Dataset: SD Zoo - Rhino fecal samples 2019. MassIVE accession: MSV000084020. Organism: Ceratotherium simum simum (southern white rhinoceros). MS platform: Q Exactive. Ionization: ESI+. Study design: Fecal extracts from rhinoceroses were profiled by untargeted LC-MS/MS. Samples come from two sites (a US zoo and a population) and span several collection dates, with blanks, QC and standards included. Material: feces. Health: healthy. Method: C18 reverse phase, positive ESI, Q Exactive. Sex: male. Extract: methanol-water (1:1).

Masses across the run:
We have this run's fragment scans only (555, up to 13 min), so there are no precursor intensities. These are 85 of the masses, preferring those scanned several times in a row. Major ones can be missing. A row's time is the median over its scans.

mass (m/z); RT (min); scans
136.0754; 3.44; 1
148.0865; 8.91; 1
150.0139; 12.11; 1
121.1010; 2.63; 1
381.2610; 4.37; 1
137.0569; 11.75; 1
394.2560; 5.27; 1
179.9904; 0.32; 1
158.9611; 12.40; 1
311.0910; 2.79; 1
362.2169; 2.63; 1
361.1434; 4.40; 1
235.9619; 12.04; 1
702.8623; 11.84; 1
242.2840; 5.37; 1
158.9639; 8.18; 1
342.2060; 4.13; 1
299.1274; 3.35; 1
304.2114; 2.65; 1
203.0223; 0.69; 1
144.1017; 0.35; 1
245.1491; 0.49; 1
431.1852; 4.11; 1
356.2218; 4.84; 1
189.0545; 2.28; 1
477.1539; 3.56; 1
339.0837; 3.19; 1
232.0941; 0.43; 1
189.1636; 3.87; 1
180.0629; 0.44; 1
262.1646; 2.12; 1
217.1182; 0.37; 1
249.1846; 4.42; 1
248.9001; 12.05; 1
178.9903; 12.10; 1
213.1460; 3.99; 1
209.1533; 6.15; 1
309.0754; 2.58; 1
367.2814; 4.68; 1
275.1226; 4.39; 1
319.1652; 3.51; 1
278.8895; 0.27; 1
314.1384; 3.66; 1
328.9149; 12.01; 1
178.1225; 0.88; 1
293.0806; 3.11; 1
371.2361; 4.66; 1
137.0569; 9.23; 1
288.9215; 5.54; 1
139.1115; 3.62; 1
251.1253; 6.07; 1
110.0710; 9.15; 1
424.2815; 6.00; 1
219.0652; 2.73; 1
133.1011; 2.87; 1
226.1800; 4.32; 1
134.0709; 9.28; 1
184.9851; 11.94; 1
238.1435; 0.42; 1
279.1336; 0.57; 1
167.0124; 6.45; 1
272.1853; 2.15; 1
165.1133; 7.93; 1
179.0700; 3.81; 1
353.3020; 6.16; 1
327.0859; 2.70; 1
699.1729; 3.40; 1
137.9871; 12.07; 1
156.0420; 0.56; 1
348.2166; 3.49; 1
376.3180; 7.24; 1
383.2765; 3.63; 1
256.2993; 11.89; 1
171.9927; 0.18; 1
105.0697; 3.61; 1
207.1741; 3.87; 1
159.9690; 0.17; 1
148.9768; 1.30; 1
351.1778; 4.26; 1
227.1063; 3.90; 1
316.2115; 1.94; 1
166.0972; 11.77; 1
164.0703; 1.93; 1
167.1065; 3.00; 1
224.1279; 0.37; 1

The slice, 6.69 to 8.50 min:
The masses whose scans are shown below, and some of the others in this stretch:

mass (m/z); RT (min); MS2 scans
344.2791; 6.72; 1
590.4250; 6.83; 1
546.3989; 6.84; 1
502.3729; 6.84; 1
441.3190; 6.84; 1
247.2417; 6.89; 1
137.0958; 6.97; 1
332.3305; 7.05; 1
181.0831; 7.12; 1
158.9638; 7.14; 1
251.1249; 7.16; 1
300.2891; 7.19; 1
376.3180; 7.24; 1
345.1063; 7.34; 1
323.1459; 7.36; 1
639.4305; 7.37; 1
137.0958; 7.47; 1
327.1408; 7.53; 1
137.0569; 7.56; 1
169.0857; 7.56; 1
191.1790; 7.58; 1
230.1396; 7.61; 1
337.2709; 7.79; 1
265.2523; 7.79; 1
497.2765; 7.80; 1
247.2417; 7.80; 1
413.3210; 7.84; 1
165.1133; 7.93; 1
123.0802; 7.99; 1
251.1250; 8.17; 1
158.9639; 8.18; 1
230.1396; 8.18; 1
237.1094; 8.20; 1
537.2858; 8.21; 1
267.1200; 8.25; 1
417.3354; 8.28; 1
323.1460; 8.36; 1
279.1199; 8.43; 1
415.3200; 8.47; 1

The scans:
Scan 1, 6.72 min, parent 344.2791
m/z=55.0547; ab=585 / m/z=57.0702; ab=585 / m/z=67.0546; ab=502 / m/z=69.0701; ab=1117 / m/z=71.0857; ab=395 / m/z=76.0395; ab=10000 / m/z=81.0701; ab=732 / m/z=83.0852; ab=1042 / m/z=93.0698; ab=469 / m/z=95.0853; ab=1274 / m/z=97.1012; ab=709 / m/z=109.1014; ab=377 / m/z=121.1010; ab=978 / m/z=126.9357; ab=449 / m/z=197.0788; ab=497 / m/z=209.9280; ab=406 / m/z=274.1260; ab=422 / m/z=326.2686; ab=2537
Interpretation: Composition C19H38NO4+; not identified further. Likely class: Carboxylic acids and derivatives.
Assigned peaks: m/z 55.0547 C4H7+ | m/z 57.0702 C4H9+ | m/z 67.0546 C5H7+ | m/z 69.0701 C5H9+ | m/z 76.0395 C2H6NO2+ | m/z 81.0701 C6H9+ | m/z 83.0852 C6H11+ | m/z 93.0698 C7H9+ | m/z 95.0853 C7H11+ | m/z 97.1012 C7H13+ | m/z 121.1010 C9H13+ | m/z 326.2686 C19H36NO3+ loss of H2O

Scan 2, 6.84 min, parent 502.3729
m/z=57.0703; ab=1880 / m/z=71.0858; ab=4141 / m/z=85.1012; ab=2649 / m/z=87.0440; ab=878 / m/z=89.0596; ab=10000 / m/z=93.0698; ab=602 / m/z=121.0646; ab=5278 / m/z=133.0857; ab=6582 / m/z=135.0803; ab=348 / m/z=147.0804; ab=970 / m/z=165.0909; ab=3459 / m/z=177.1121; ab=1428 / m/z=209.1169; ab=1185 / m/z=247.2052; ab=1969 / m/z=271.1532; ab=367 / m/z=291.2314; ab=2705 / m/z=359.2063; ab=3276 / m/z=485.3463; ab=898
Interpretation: Composition C27H52NO7+; not identified further. Likely class: Benzene and substituted derivatives.
Assigned peaks: m/z 57.0703 C4H9+ | m/z 71.0858 C5H11+ | m/z 85.1012 C6H13+ | m/z 87.0440 C4H7O2+ | m/z 93.0698 C7H9+ | m/z 121.0646 C8H9O+ | m/z 147.0804 C10H11O+ | m/z 165.0909 C10H13O2+ | m/z 209.1169 C12H17O3+ | m/z 247.2052 C17H27O+ | m/z 359.2063 C18H31O7+ | m/z 485.3463 C27H49O7+ loss of NH3

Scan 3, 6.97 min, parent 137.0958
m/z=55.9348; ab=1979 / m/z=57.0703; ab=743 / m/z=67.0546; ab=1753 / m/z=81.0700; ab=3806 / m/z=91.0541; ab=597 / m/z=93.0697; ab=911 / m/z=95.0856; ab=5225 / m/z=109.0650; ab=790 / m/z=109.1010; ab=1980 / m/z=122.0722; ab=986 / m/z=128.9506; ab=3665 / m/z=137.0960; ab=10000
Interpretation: Composition C9H13O+; not identified further.
Assigned peaks: m/z 57.0703 C4H9+ loss of C5H4O | m/z 67.0546 C5H7+ loss of C4H6O | m/z 81.0700 C6H9+ loss of C3H4O | m/z 91.0541 C7H7+ loss of C2H6O | m/z 93.0697 C7H9+ loss of C2H4O | m/z 95.0856 C7H11+ loss of C2H2O | m/z 109.0650 C7H9O+ loss of C2H4 | m/z 109.1010 C8H13+ loss of CO | m/z 122.0722 C8H10O+• | m/z 137.0960 precursor

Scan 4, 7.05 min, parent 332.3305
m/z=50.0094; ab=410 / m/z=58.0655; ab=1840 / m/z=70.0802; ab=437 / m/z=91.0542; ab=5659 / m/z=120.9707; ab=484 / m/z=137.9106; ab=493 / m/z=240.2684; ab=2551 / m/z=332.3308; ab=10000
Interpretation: [M]+ of C23H42N: Benzyl-dimethyl-tetradecylammonium, CCCCCCCCCCCCCC[N+](C)(C)Cc1ccccc1, or an isomer much like it. Likely class: Benzene and substituted derivatives.
Assigned peaks: m/z 58.0655 C3H8N+ | m/z 91.0542 C7H7+ | m/z 240.2684 C16H34N+ loss of C7H8 | m/z 332.3308 precursor

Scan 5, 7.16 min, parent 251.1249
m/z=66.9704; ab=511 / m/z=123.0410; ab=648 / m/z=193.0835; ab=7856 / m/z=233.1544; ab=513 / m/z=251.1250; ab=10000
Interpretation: Composition C12H20NaO4+; not identified further.
Assigned peaks: m/z 123.0410 C5H8NaO2+ | m/z 193.0835 C9H14NaO3+ loss of C3H6O | m/z 251.1250 precursor

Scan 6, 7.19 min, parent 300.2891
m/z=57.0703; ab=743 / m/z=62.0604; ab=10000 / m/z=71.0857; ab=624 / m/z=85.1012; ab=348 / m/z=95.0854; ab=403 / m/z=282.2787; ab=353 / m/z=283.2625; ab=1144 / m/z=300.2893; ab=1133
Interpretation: Neutral formula C18H37NO2 ([M+H]+); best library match Palmitoylethanolamide, SMILES CCCCCCCCCCCCCCCC(=O)NCCO. Chain, branch and double-bond positions are not determined. Class: Carboximidic acids and derivatives.
Assigned peaks: m/z 57.0703 C4H9+ | m/z 62.0604 C2H8NO+ | m/z 71.0857 C5H11+ | m/z 85.1012 C6H13+ | m/z 95.0854 C7H11+ | m/z 282.2787 C18H36NO+ loss of H2O | m/z 283.2625 C18H35O2+ loss of NH3 | m/z 300.2893 precursor

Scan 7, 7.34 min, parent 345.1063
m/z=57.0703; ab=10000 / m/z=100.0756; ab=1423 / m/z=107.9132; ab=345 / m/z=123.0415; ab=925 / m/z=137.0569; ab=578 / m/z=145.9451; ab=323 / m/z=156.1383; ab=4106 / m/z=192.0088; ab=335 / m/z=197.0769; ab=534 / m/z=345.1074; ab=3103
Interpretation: By mass alone: 100.0756 C5H10NO+, 57.0703 C4H9+. Formula: undetermined. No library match.

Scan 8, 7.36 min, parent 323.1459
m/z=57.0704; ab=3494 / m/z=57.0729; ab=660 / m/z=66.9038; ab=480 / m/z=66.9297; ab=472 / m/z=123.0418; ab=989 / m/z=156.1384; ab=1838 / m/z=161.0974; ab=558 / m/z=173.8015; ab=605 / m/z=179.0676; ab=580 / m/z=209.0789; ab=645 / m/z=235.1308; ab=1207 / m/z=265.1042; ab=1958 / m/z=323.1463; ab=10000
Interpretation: Ion formula probably C15H24NaO6+.
Assigned peaks: m/z 57.0704 C4H9+ | m/z 123.0418 C5H8NaO2+ | m/z 179.0676 C8H12NaO3+ | m/z 209.0789 C9H14NaO4+ | m/z 235.1308 C12H20NaO3+ loss of C3H4O3 | m/z 265.1042 C12H18NaO5+ loss of C3H6O | m/z 323.1463 precursor

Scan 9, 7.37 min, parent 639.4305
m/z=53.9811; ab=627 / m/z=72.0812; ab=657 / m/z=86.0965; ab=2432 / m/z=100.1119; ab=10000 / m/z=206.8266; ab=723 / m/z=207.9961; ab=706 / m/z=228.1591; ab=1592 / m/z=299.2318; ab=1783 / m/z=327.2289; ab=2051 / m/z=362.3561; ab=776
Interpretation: Ion C33H59N4O8+, likely [M+H]+ of C33H58N4O8; structure open. Likely class: Peptidomimetics. A better scan would help confirm this.
Chance of each structure for C33H58N4O8 [M+H]+: 27% Sporidesmolide-I, CC(C)CC1N=C(O)C(C(C)C)N=C(O)C(C(C)C)OC(=O)C(CC(C)C)N(C)C(=O)C(C(C)C)N=C(O)C(C(C)C)OC1=O | 12% CC(C)CC1NC(=O)C(C(C)C)NC(=O)CC(C)COC(=O)C(CC(C)C)N(C)C(=O)C(C(C)C)NC(=O)C(C(C)C)OC1=O | 61% something else
Assigned peaks: m/z 72.0812 C4H10N+ | m/z 86.0965 C5H12N+ | m/z 100.1119 C6H14N+ | m/z 228.1591 C12H22NO3+ | m/z 299.2318 C16H31N2O3+

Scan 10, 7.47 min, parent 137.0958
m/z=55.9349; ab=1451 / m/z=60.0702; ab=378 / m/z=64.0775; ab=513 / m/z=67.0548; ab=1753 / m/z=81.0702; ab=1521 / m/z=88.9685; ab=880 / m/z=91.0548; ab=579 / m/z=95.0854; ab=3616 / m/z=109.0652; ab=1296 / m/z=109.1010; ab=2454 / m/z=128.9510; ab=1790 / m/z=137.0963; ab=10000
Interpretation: Composition C9H13O+; not identified further.
Assigned peaks: m/z 67.0548 C5H7+ loss of C4H6O | m/z 81.0702 C6H9+ loss of C3H4O | m/z 91.0548 C7H7+ loss of C2H6O | m/z 95.0854 C7H11+ loss of C2H2O | m/z 109.0652 C7H9O+ loss of C2H4 | m/z 109.1010 C8H13+ loss of CO | m/z 137.0963 precursor

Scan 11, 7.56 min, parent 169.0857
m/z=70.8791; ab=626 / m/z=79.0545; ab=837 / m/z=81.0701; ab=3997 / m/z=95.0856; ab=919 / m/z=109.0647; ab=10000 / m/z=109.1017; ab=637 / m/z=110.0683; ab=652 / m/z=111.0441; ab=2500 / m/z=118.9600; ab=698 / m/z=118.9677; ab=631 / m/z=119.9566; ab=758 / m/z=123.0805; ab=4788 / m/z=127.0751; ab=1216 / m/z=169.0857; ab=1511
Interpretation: Ion C9H13O3+, likely [M+H]+ of C9H12O3; structure open.
Chance of each structure for C9H12O3 [M+H]+: 40% 3-methyl-2-(3-oxobutyl)-2H-furan-5-one, CC(=O)CCC1OC(=O)C=C1C | 10% 3,5-dimethyl-5-(2-oxopropyl)furan-2-one, CC(=O)CC1(C)C=C(C)C(=O)O1 | 5% CC(=O)CCC1=C(C)COC1=O (in silico) | 45% something else
Assigned peaks: m/z 79.0545 C6H7+ loss of C3H6O3 | m/z 81.0701 C6H9+ loss of C3H4O3 | m/z 95.0856 C7H11+ loss of C2H2O3 | m/z 109.0647 C7H9O+ loss of C2H4O2 | m/z 111.0441 C6H7O2+ loss of C3H6O | m/z 123.0805 C8H11O+ loss of CH2O2 | m/z 127.0751 C7H11O2+ loss of C2H2O | m/z 169.0857 precursor

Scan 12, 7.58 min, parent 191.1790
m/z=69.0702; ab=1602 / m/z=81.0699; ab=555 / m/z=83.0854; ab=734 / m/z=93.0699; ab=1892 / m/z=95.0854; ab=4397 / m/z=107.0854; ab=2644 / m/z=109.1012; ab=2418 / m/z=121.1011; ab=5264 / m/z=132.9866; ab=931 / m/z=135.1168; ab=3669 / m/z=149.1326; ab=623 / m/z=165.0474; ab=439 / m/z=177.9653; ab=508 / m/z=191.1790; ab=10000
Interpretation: Composition C14H23+; not identified further.
Assigned peaks: m/z 69.0702 C5H9+ | m/z 81.0699 C6H9+ | m/z 83.0854 C6H11+ | m/z 93.0699 C7H9+ loss of C7H14 | m/z 95.0854 C7H11+ loss of C7H12 | m/z 107.0854 C8H11+ loss of C6H12 | m/z 109.1012 C8H13+ loss of C6H10 | m/z 121.1011 C9H13+ loss of C5H10 | m/z 135.1168 C10H15+ loss of C4H8 | m/z 149.1326 C11H17+ loss of C3H6 | m/z 191.1790 precursor

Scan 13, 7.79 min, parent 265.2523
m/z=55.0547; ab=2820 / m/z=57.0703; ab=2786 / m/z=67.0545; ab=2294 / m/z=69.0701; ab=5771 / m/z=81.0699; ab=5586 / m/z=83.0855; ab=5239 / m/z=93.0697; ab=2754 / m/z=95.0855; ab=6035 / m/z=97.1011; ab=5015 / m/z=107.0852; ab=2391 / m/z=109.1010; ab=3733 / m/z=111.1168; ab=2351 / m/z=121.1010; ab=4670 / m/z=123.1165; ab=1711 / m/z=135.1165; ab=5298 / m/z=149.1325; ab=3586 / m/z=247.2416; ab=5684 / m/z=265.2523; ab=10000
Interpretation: Composition C18H33O+; not identified further. Likely class: Fatty Acyls.
Assigned peaks: m/z 55.0547 C4H7+ | m/z 57.0703 C4H9+ | m/z 67.0545 C5H7+ | m/z 69.0701 C5H9+ | m/z 81.0699 C6H9+ | m/z 83.0855 C6H11+ | m/z 93.0697 C7H9+ | m/z 95.0855 C7H11+ | m/z 97.1011 C7H13+ | m/z 107.0852 C8H11+ | m/z 109.1010 C8H13+ | m/z 111.1168 C8H15+ | m/z 121.1010 C9H13+ | m/z 123.1165 C9H15+ | m/z 135.1165 C10H15+ | m/z 149.1325 C11H17+ | m/z 247.2416 C18H31+ loss of H2O | m/z 265.2523 precursor

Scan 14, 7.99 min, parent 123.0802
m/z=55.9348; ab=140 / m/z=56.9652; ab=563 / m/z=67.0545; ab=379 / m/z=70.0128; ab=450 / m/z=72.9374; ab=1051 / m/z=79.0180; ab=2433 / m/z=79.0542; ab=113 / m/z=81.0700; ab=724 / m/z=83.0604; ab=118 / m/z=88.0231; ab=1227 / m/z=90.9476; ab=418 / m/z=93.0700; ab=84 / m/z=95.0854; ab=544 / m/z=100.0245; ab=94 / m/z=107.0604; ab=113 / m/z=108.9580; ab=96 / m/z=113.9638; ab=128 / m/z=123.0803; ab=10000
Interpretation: Ion C8H11O+, likely [M+H]+ of C8H10O; structure open.
Assigned peaks: m/z 67.0545 C5H7+ loss of C3H4O | m/z 79.0180 C5H3O+ loss of C3H8 | m/z 79.0542 C6H7+ loss of C2H4O | m/z 81.0700 C6H9+ loss of C2H2O | m/z 95.0854 C7H11+ loss of CO | m/z 123.0803 precursor

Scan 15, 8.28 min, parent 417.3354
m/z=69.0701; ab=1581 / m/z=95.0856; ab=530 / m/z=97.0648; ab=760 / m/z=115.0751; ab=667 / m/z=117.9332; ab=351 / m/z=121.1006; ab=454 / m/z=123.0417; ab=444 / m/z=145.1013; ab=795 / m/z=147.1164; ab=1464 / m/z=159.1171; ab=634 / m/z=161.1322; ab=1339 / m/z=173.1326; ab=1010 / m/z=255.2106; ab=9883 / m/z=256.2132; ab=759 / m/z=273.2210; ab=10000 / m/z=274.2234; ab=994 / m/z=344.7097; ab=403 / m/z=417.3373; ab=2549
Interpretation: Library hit: Tigogenin; C27H44O3; [M+H]+; CC1CCC2(OC1)OC1CC3C4CCC5CC(O)CCC5(C)C4CCC3(C)C1C2C. Compound class: Lipids and lipid-like molecules > Prenol lipids.
Assigned peaks: m/z 69.0701 C5H9+ | m/z 95.0856 C7H11+ | m/z 97.0648 C6H9O+ | m/z 115.0751 C6H11O2+ | m/z 121.1006 C9H13+ | m/z 145.1013 C11H13+ | m/z 147.1164 C11H15+ | m/z 159.1171 C12H15+ | m/z 161.1322 C12H17+ | m/z 173.1326 C13H17+ | m/z 255.2106 C19H27+ | m/z 273.2210 C19H29O+ | m/z 417.3373 precursor

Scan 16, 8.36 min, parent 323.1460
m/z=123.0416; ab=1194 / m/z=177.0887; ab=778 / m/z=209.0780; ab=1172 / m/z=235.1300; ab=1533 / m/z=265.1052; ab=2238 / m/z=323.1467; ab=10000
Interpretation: Ion C15H24NaO6+, likely [M+Na]+ of C15H24O6; structure open.
Assigned peaks: m/z 123.0416 C5H8NaO2+ | m/z 177.0887 C9H14NaO2+ | m/z 209.0780 C9H14NaO4+ | m/z 235.1300 C12H20NaO3+ loss of C3H4O3 | m/z 265.1052 C12H18NaO5+ loss of C3H6O | m/z 323.1467 precursor

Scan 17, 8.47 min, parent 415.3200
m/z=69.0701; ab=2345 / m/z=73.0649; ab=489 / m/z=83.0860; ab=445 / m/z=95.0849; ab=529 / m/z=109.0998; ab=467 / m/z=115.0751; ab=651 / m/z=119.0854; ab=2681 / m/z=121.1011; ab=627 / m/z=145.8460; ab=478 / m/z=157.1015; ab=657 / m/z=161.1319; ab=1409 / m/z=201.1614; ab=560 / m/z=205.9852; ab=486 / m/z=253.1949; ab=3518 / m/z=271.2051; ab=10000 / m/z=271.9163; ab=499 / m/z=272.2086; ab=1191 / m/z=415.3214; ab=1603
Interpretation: Ion C27H43O3+, likely [M+H]+ of C27H42O3; structure open. Likely class: Prenol lipids.
Assigned peaks: m/z 69.0701 C5H9+ | m/z 73.0649 C4H9O+ | m/z 83.0860 C6H11+ | m/z 95.0849 C7H11+ | m/z 115.0751 C6H11O2+ | m/z 119.0854 C9H11+ | m/z 121.1011 C9H13+ | m/z 157.1015 C12H13+ | m/z 161.1319 C12H17+ | m/z 253.1949 C19H25+ | m/z 271.2051 C19H27O+ | m/z 415.3214 precursor

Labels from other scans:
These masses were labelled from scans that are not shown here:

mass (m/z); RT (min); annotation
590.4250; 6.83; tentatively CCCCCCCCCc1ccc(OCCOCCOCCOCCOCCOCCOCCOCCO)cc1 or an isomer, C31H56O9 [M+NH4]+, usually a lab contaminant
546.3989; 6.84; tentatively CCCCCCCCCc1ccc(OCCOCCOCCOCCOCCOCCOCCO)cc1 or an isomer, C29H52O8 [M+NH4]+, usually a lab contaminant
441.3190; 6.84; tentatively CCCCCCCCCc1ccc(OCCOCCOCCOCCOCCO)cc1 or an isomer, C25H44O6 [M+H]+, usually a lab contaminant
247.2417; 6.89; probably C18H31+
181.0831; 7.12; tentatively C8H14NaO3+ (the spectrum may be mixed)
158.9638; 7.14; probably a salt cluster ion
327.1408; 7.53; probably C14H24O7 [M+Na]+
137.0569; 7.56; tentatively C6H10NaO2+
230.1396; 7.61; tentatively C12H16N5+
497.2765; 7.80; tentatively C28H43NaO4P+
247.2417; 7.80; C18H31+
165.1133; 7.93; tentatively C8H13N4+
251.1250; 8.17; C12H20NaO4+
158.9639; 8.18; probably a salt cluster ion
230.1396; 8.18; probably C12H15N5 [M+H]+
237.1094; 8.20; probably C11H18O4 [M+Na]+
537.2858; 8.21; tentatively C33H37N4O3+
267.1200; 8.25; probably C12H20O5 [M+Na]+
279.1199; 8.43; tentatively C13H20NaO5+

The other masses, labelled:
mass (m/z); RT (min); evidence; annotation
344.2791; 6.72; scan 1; C19H38NO4+
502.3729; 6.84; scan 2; C27H52NO7+
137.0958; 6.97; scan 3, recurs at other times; C9H13O+ (perhaps background, or a peak's tail)
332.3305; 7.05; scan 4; Benzyl-dimethyl-tetradecylammonium or an isomer, C23H42N [M]+, usually a lab contaminant
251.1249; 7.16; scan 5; C12H20NaO4+
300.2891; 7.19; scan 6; putatively Palmitoylethanolamide or an isomer, C18H37NO2 [M+H]+
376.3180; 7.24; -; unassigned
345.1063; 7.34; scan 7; unassigned
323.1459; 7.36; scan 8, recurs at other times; tentatively C15H24NaO6+ (perhaps background, or a peak's tail)
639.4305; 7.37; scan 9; probably C33H58N4O8 [M+H]+
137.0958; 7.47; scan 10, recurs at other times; C9H13O+ (perhaps background, or a peak's tail)
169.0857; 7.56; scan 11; probably C9H12O3 [M+H]+
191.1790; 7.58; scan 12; C14H23+
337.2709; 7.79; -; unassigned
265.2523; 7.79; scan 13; C18H33O+
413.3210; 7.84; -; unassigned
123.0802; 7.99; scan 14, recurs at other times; probably C8H10O [M+H]+ (perhaps background, or a peak's tail)
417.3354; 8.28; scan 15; putatively Tigogenin, C27H44O3 [M+H]+
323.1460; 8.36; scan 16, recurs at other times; probably C15H24O6 [M+Na]+ (perhaps background, or a peak's tail)
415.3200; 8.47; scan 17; probably C27H42O3 [M+H]+